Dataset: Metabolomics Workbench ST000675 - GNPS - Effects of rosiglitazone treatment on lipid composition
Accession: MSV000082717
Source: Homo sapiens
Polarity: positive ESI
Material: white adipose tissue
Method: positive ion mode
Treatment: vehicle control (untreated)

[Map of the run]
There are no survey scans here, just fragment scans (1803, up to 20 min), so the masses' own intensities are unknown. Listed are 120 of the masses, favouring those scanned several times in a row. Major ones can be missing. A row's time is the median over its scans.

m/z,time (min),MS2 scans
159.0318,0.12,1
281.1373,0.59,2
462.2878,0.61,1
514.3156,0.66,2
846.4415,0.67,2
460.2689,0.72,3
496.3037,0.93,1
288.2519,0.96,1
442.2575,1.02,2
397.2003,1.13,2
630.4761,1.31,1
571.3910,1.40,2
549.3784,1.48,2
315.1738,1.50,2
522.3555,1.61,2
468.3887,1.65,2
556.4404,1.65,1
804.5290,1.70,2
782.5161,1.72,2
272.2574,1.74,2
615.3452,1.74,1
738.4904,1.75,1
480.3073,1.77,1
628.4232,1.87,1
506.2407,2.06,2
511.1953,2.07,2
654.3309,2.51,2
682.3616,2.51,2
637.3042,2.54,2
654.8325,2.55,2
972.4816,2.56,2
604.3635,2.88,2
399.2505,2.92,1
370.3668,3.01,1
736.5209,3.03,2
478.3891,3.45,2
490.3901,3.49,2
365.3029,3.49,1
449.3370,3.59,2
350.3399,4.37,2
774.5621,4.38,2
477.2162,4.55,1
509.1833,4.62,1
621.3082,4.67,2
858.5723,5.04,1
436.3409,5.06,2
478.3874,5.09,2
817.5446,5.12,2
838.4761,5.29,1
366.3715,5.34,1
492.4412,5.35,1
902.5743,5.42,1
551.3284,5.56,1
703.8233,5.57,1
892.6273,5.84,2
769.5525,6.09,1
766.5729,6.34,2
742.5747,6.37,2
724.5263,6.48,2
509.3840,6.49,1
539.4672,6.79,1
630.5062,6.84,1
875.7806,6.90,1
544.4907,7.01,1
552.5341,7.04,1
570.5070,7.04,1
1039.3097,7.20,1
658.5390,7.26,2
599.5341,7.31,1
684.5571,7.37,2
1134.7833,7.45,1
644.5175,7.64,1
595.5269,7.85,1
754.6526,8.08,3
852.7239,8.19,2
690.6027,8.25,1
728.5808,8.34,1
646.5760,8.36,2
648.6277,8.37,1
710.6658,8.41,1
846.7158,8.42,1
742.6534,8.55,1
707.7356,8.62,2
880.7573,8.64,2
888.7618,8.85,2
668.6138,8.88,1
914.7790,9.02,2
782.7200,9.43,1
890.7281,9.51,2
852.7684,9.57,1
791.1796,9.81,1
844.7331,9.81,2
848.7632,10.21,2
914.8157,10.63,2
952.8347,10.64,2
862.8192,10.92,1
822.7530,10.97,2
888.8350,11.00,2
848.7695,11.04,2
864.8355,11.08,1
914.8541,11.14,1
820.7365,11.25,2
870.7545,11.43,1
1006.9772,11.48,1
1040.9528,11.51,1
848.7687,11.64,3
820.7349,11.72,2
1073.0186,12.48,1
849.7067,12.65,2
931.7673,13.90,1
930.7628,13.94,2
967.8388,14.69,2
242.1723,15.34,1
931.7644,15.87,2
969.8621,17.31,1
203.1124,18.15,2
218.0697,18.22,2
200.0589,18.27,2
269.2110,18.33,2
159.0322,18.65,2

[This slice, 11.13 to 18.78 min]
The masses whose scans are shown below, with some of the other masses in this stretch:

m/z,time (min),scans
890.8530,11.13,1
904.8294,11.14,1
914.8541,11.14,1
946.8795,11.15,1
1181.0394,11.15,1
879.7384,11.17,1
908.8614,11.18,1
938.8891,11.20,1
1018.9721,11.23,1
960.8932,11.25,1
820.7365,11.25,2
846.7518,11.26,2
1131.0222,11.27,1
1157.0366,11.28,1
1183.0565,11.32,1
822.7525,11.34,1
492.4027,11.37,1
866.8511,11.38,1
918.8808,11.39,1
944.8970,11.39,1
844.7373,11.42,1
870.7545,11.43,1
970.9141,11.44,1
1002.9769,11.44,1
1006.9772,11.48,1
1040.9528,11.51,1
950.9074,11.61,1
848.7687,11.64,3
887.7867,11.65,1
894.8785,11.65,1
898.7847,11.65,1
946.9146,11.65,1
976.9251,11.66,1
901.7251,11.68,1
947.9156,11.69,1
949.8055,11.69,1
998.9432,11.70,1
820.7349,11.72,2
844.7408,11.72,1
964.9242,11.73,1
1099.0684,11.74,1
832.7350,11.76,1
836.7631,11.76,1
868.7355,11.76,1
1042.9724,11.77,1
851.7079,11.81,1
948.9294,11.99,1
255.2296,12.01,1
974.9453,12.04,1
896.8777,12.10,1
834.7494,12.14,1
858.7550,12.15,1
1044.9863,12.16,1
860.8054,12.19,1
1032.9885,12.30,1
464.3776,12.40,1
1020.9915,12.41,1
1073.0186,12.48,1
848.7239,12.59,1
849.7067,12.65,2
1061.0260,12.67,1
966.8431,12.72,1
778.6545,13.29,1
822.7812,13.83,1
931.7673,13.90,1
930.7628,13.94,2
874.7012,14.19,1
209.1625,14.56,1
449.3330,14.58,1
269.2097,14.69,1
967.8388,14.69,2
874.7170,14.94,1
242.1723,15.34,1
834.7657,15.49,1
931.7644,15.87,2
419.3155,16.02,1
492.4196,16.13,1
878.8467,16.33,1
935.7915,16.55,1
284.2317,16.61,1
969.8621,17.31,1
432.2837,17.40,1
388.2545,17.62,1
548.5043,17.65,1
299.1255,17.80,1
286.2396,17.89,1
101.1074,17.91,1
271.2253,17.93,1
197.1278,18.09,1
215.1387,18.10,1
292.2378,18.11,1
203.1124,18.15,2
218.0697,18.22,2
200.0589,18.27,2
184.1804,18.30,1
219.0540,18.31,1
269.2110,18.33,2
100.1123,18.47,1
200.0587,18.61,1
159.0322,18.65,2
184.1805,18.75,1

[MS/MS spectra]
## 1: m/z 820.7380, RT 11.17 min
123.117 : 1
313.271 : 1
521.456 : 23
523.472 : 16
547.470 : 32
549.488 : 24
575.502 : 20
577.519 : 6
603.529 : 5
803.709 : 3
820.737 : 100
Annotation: triacylglycerol; TG 48:2; C51H94O6; [M+NH4]+.
Assigned peaks:
820.737 C51H98NO6+ precursor
803.709 C51H95O6+ loss of NH3
577.519 C37H69O4+
575.502 C37H67O4+
549.488 C35H65O4+
547.470 C35H63O4+
523.472 C33H63O4+
521.456 C33H61O4+

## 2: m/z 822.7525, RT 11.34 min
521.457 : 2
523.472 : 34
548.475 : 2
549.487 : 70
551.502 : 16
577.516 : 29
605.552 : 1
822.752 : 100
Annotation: Lipid: TG 48:1 (C51H96O6, [M+NH4]+).
Assigned peaks:
822.752 C51H100NO6+ precursor
577.516 C37H69O4+
551.502 C35H67O4+
549.487 C35H65O4+
523.472 C33H63O4+

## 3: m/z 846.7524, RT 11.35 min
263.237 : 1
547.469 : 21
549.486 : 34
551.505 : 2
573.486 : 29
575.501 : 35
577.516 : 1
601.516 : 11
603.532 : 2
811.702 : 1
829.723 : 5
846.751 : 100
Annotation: Lipid: TG 50:3 (C53H96O6, [M+NH4]+). Only the total of carbons and double bonds is known.
Assigned peaks:
846.751 C53H100NO6+ precursor
573.486 C37H65O4+
551.505 C35H67O4+
549.486 C35H65O4+

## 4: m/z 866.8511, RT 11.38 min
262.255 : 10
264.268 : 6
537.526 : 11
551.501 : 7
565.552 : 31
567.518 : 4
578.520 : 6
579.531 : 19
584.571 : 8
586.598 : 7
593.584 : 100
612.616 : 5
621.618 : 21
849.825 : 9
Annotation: Tentative composition C55H112NO5+.
Assigned peaks:
849.825 C55H109O5+ loss of NH3
621.618 C41H81O3+
593.584 C39H77O3+
537.526 C35H69O3+
264.268 C18H34N+
262.255 C18H32N+

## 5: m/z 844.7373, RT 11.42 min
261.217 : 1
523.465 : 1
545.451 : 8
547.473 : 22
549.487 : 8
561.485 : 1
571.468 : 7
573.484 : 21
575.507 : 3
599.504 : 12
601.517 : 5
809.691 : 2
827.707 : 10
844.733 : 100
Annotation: Level 3: TG 50:4 | C53H94O6 | [M+NH4]+. Sum composition; the individual chains are not resolved.
Assigned peaks:
844.733 C53H98NO6+ precursor
601.517 C39H69O4+
599.504 C39H67O4+
575.507 C37H67O4+
549.487 C35H65O4+
547.473 C35H63O4+

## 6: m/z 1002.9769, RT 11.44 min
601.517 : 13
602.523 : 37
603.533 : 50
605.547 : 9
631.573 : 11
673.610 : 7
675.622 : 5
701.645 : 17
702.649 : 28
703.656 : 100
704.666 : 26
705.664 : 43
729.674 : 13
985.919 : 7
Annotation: Composition C65H128NO5+; not identified further.

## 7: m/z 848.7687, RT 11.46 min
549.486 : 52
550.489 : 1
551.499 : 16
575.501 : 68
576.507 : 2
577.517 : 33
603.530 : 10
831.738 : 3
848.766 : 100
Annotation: triacylglycerol; TG 50:2; C53H98O6; [M+NH4]+.
Assigned peaks:
848.766 C53H102NO6+ precursor
577.517 C37H69O4+
575.501 C37H67O4+
549.486 C35H65O4+

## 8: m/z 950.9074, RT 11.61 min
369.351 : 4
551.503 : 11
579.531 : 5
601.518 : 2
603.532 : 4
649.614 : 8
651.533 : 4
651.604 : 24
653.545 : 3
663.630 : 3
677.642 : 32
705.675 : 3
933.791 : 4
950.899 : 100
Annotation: Lipid: TG 57:0 (C60H116O6, [M+NH4]+). Sum composition; the individual chains are not resolved.
Assigned peaks:
705.675 C46H89O4+
677.642 C44H85O4+
663.630 C43H83O4+
649.614 C42H81O4+
551.503 C35H67O4+
369.351 C27H45+

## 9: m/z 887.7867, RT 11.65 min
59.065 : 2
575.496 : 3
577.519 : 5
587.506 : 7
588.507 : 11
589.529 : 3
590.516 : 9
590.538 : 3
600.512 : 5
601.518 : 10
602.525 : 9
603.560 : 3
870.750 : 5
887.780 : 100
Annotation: Tentative composition C56H104NO6+. The selected precursor is its M+1 isotope peak. Estimated probability 0.83.

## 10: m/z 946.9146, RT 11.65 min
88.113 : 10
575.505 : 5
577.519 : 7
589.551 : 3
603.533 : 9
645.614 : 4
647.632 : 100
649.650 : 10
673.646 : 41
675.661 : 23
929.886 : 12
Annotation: Tentative composition C61H120NO5+. Another ion of the same compound would help confirm this. Estimated probability 0.82.
Assigned peaks:
929.886 C61H117O5+ loss of NH3
649.650 C43H85O3+
647.632 C43H83O3+
577.519 C37H69O4+

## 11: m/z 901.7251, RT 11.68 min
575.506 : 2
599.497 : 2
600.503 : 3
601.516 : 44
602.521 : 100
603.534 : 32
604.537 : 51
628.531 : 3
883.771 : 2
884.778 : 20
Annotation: Composition C57H98NaO6+; not identified further. Estimated probability 0.98. Class: Glycerolipids. Another ion of the same compound would help confirm this.

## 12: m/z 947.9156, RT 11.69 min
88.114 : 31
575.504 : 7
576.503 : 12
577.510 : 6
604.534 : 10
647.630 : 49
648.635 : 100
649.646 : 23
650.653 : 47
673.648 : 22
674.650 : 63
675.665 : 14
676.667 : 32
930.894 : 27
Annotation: Tentative composition C61H120NO5+. The selected precursor is its M+1 isotope peak.

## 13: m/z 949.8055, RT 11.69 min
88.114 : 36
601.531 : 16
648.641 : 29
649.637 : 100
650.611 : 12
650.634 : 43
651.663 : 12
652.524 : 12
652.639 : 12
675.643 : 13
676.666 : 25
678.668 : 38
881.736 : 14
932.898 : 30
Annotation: Tentative composition C61H106NO6+. The selected precursor is its M+1 isotope peak. Estimated probability 0.74.

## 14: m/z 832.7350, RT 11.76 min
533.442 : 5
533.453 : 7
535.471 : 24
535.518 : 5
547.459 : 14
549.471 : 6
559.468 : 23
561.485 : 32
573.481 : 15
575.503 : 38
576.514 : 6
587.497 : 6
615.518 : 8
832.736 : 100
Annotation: Composition C52H98NO6+; not identified further.

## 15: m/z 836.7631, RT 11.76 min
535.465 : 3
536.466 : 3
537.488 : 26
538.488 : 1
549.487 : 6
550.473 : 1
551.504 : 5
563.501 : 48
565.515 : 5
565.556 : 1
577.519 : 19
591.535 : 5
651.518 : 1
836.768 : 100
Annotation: Likely formula C52H98O6 ([M+NH4]+, ion C52H102NO6+). Estimated probability 0.99. Class: Glycerolipids.
Assigned peaks:
836.768 C52H102NO6+ precursor
591.535 C38H71O4+
577.519 C37H69O4+
563.501 C36H67O4+
551.504 C35H67O4+
549.487 C35H65O4+
537.488 C34H65O4+
536.466 C33H62NO4+

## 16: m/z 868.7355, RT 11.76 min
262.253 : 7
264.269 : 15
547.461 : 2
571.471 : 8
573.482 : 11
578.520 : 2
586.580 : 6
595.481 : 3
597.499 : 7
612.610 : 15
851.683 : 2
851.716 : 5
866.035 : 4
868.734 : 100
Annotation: Composition C55H98NO6+; not identified further. Estimated probability 0.91. Class: Glycerolipids.
Assigned peaks:
868.734 C55H98NO6+ precursor
851.716 C55H95O6+ loss of NH3
612.610 C42H78NO+
595.481 C35H65NO6+•
586.580 C36H76NO4+
571.471 C37H63O4+
547.461 C34H61NO4+•
264.269 C18H34N+
262.253 C18H32N+

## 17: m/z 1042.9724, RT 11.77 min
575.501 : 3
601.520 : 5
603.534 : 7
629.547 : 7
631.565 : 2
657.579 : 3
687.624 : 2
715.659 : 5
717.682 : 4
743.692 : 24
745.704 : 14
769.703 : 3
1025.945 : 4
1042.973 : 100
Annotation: Tentative composition C67H128NO6+.
Assigned peaks:
1042.973 C67H128NO6+ precursor
1025.945 C67H125O6+ loss of NH3
769.703 C51H93O4+
745.704 C49H93O4+
743.692 C49H91O4+
715.659 C47H87O4+
657.579 C43H77O4+
631.565 C41H75O4+
603.534 C39H71O4+
601.520 C39H69O4+
575.501 C37H67O4+

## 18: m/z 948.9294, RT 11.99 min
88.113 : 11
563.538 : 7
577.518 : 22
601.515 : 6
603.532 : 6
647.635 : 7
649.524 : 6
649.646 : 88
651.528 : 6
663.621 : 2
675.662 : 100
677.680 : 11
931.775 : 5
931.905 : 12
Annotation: Tentative composition C61H122NO5+.
Assigned peaks:
931.905 C61H119O5+ loss of NH3
677.680 C45H89O3+
675.662 C45H87O3+
649.646 C43H85O3+
647.635 C43H83O3+
563.538 C37H71O3+

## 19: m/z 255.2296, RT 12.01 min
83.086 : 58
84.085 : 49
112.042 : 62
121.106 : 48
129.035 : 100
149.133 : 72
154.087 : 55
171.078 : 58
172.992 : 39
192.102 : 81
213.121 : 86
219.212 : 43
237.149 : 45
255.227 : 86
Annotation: No formula scored well. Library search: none.

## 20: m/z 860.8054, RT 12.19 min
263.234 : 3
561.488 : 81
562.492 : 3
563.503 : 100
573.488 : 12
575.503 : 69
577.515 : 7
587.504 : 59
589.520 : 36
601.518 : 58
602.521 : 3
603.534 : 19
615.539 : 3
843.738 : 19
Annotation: Tentative composition C55H106NO5+.
Assigned peaks:
603.534 C39H71O4+
589.520 C38H69O4+
575.503 C37H67O4+
563.503 C36H67O4+
561.488 C36H65O4+

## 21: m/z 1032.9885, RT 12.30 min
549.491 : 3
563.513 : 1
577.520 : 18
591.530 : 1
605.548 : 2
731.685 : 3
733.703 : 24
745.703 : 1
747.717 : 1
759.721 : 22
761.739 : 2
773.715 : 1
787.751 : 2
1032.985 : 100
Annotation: Tentative composition C66H130NO6+.
Assigned peaks:
1032.985 C66H130NO6+ precursor
787.751 C52H99O4+
761.739 C50H97O4+
759.721 C50H95O4+
733.703 C48H93O4+
605.548 C39H73O4+
577.520 C37H69O4+

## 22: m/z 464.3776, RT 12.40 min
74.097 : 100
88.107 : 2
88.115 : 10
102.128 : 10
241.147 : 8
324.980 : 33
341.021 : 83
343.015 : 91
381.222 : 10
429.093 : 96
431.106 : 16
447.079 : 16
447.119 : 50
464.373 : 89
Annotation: By mass alone: 102.128 C6H16N+, 74.097 C4H12N+. No formula scored well. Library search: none.

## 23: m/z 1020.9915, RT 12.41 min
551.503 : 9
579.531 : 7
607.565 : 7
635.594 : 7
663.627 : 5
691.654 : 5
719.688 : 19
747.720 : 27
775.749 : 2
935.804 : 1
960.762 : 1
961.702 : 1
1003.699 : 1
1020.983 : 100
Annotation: triacylglycerol; TG 62:0; C65H126O6; [M+NH4]+.
Assigned peaks:
1020.983 C65H130NO6+ precursor
747.720 C49H95O4+
719.688 C47H91O4+
663.627 C43H83O4+
607.565 C39H75O4+

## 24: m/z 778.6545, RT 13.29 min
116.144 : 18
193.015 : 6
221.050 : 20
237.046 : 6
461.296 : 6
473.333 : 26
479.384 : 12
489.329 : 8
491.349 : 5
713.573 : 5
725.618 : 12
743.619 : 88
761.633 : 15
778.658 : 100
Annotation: Mass differences fit NH3 to 761.633, H2O + NH3 to 743.619. By mass alone: 116.144 C7H18N+. No formula scored well. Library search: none.

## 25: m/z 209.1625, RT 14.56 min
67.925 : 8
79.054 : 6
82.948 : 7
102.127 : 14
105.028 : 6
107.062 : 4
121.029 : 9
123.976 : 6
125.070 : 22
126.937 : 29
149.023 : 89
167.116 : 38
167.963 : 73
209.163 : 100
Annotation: Mass differences fit C3H6 to 167.116. By mass alone: 102.127 C6H16N+, 79.054 C6H7+. No formula scored well. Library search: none.

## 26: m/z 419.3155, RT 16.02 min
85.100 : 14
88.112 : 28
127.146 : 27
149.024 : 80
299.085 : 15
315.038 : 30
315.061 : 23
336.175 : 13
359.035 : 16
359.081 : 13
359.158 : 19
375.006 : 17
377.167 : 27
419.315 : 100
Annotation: Composition C26H43O4+; not identified further.

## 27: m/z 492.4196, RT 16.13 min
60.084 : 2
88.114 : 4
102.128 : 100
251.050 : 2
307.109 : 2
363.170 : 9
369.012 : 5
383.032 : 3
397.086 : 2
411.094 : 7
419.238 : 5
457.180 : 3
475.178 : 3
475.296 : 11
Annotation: By mass alone: 102.128 C6H16N+. Candidate ion formulas, none certain: C34H54NO+ 0.15. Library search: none.

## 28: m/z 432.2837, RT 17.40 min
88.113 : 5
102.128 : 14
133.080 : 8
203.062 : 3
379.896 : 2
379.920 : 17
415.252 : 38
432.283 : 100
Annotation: By mass alone: 102.128 C6H16N+, 88.113 C5H14N+. No formula scored well. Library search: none.

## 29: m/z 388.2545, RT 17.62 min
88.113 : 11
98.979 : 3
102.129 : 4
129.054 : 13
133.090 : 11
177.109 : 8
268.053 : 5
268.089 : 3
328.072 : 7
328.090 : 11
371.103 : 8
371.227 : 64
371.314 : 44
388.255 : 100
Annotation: [M+NH4]+ of C16H34O9; best candidate, uncertain: Octaethylene glycol, OCCOCCOCCOCCOCCOCCOCCOCCO.

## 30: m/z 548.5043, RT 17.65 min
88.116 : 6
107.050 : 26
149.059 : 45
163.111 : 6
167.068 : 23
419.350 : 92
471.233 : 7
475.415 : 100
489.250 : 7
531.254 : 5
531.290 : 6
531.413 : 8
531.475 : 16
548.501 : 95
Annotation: [M+NH4]+ of C35H62O3; probably Irganox 1076, CCCCCCCCCCCCCCCCCCOC(=O)CCc1cc(C(C)(C)C)c(O)c(C(C)(C)C)c1 or a near isomer. Estimated probability 0.85. Class: Fatty Acyls.
Assigned peaks:
548.501 C35H66NO3+ precursor
531.475 C35H63O3+ loss of NH3
475.415 C31H55O3+ loss of C4H11N
419.350 C27H47O3+ loss of C8H19N
163.111 C11H15O+
149.059 C9H9O2+
107.050 C7H7O+
Chance of each structure for C35H62O3 [M+NH4]+:
Irganox 1076, CCCCCCCCCCCCCCCCCCOC(=O)CCc1cc(C(C)(C)C)c(O)c(C(C)(C)C)c1 (0.38)
octadecyl 3-(2,3-ditert-butyl-4-hydroxyphenyl)propanoate, CCCCCCCCCCCCCCCCCCOC(=O)CCc1ccc(O)c(C(C)(C)C)c1C(C)(C)C (0.03)
something else (0.59)

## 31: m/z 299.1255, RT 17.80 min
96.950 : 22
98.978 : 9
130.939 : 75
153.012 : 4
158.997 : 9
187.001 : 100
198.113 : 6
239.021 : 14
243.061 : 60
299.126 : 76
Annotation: Likely formula C12H27O2PS2 ([M+H]+, ion C12H28O2PS2+). Estimated probability 0.93.
Assigned peaks:
299.126 C12H28O2PS2+ precursor
187.001 C4H12O2PS2+ loss of C8H16
130.939 H4O2PS2+ loss of C12H24
96.950 H2O2PS+
Chance of each structure for C12H27O2PS2 [M+H]+:
1-bis(butylsulfanyl)phosphoryloxybutane, CCCCOP(=O)(SCCCC)SCCCC (0.16)
CC(C)COP(=O)(SCC(C)C)SCC(C)C (0.12)
2-bis(butan-2-ylsulfanyl)phosphoryloxybutane, CCC(C)OP(=O)(SC(C)CC)SC(C)CC (0.03)
something else (0.69)

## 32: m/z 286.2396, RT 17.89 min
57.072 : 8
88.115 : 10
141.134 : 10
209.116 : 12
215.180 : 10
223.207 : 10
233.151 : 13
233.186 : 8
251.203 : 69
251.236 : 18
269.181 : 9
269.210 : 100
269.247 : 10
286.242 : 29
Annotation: Mass differences fit H2O + NH3 to 251.203. No formula scored well. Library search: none.

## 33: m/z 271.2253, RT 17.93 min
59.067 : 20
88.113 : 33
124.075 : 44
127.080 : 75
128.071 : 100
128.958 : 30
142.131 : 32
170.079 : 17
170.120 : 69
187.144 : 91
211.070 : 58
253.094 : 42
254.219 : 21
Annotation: No formula scored well. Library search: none.

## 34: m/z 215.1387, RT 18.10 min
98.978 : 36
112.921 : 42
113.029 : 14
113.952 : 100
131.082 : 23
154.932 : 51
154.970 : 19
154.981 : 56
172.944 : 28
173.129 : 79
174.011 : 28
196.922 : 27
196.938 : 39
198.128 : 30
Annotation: Mass differences fit C2H2O to 173.129. No formula scored well. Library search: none.

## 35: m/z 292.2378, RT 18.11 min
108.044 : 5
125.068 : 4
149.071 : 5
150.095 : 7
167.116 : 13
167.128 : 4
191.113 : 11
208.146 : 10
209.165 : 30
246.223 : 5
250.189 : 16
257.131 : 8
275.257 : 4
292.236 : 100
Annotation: No formula scored well. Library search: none.

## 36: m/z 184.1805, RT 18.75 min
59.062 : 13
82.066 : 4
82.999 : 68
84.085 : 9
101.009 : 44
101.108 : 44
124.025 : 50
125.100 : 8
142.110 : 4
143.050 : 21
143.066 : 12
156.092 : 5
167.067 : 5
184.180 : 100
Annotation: Tentative composition C10H22N3+. The call may need more than this one scan. Much of the strong signal is not assigned to this ion.

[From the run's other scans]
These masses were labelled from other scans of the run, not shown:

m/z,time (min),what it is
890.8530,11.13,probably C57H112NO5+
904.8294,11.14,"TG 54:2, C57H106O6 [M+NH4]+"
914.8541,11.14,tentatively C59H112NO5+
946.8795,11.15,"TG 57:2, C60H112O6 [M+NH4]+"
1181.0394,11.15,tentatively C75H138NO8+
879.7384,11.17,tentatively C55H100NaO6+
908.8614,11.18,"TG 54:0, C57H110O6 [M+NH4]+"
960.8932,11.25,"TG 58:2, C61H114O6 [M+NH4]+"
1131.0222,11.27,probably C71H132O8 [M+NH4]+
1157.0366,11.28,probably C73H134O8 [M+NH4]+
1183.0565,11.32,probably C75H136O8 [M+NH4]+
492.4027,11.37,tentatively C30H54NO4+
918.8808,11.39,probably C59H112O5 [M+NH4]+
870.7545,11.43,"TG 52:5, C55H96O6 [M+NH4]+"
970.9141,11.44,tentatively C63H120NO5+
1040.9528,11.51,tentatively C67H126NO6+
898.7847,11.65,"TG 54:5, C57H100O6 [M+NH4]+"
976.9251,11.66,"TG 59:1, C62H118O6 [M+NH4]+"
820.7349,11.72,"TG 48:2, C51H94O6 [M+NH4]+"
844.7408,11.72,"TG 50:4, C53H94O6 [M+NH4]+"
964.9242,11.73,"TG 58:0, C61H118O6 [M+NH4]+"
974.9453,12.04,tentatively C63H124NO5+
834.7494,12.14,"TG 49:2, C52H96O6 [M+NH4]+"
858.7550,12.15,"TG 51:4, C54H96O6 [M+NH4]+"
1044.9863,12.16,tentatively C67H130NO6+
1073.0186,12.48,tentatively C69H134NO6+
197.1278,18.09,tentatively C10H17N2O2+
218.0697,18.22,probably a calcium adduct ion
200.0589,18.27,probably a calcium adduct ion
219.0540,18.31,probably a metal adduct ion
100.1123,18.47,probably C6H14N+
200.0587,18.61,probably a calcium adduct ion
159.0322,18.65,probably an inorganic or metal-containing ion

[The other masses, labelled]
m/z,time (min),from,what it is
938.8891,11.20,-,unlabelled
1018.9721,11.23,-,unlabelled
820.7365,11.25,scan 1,"TG 48:2, C51H94O6 [M+NH4]+"
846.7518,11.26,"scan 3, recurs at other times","TG 50:3, C53H96O6 [M+NH4]+ (perhaps background, or a peak's tail)"
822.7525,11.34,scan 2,"TG 48:1, C51H96O6 [M+NH4]+"
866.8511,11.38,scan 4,tentatively C55H112NO5+
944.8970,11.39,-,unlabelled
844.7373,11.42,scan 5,"TG 50:4, C53H94O6 [M+NH4]+"
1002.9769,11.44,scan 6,probably C65H128NO5+
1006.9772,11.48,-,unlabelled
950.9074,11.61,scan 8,"TG 57:0, C60H116O6 [M+NH4]+"
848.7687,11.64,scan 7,"TG 50:2, C53H98O6 [M+NH4]+"
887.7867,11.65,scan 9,perhaps an isotope peak of C56H104NO6+
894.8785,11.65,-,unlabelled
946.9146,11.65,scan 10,tentatively C61H120NO5+
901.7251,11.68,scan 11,probably C57H98NaO6+
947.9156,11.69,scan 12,perhaps an isotope peak of C61H120NO5+
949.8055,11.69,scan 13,perhaps an isotope peak of C61H106NO6+
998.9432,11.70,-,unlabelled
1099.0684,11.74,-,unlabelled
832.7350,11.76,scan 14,probably C52H98NO6+
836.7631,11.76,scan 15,probably C52H98O6 [M+NH4]+
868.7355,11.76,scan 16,C55H98NO6+
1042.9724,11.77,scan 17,tentatively C67H128NO6+
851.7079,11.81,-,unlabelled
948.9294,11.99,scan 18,tentatively C61H122NO5+
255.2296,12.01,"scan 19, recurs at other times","unlabelled (perhaps background, or a peak's tail)"
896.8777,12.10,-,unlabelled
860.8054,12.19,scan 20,tentatively C55H106NO5+
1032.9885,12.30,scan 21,tentatively C66H130NO6+
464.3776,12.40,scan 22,unlabelled
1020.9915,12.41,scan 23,"TG 62:0, C65H126O6 [M+NH4]+"
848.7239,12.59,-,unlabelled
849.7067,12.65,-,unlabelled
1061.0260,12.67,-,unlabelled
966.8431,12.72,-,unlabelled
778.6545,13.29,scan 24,unlabelled
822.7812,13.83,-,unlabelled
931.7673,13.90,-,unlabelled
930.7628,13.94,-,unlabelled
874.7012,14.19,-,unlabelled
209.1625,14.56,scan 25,unlabelled
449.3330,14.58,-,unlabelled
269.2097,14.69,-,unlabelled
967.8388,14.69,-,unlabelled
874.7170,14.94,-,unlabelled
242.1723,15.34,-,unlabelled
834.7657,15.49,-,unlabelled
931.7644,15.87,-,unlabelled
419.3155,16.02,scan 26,probably C26H43O4+
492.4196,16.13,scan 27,unlabelled
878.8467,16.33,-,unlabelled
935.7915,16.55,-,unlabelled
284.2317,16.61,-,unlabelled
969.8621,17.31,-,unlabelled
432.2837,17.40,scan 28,unlabelled
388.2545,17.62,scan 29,"tentatively Octaethylene glycol, C16H34O9 [M+NH4]+, usually a lab contaminant"
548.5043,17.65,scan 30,"likely Irganox 1076 or an isomer, C35H62O3 [M+NH4]+, usually a lab contaminant"
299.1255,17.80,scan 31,probably C12H27O2PS2 [M+H]+
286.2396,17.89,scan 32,unlabelled
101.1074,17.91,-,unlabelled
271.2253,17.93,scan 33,unlabelled
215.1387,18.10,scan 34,unlabelled
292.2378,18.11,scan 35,unlabelled
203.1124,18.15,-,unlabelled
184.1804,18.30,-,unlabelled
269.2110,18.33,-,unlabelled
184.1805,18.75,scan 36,tentatively C10H22N3+ (the spectrum may be mixed)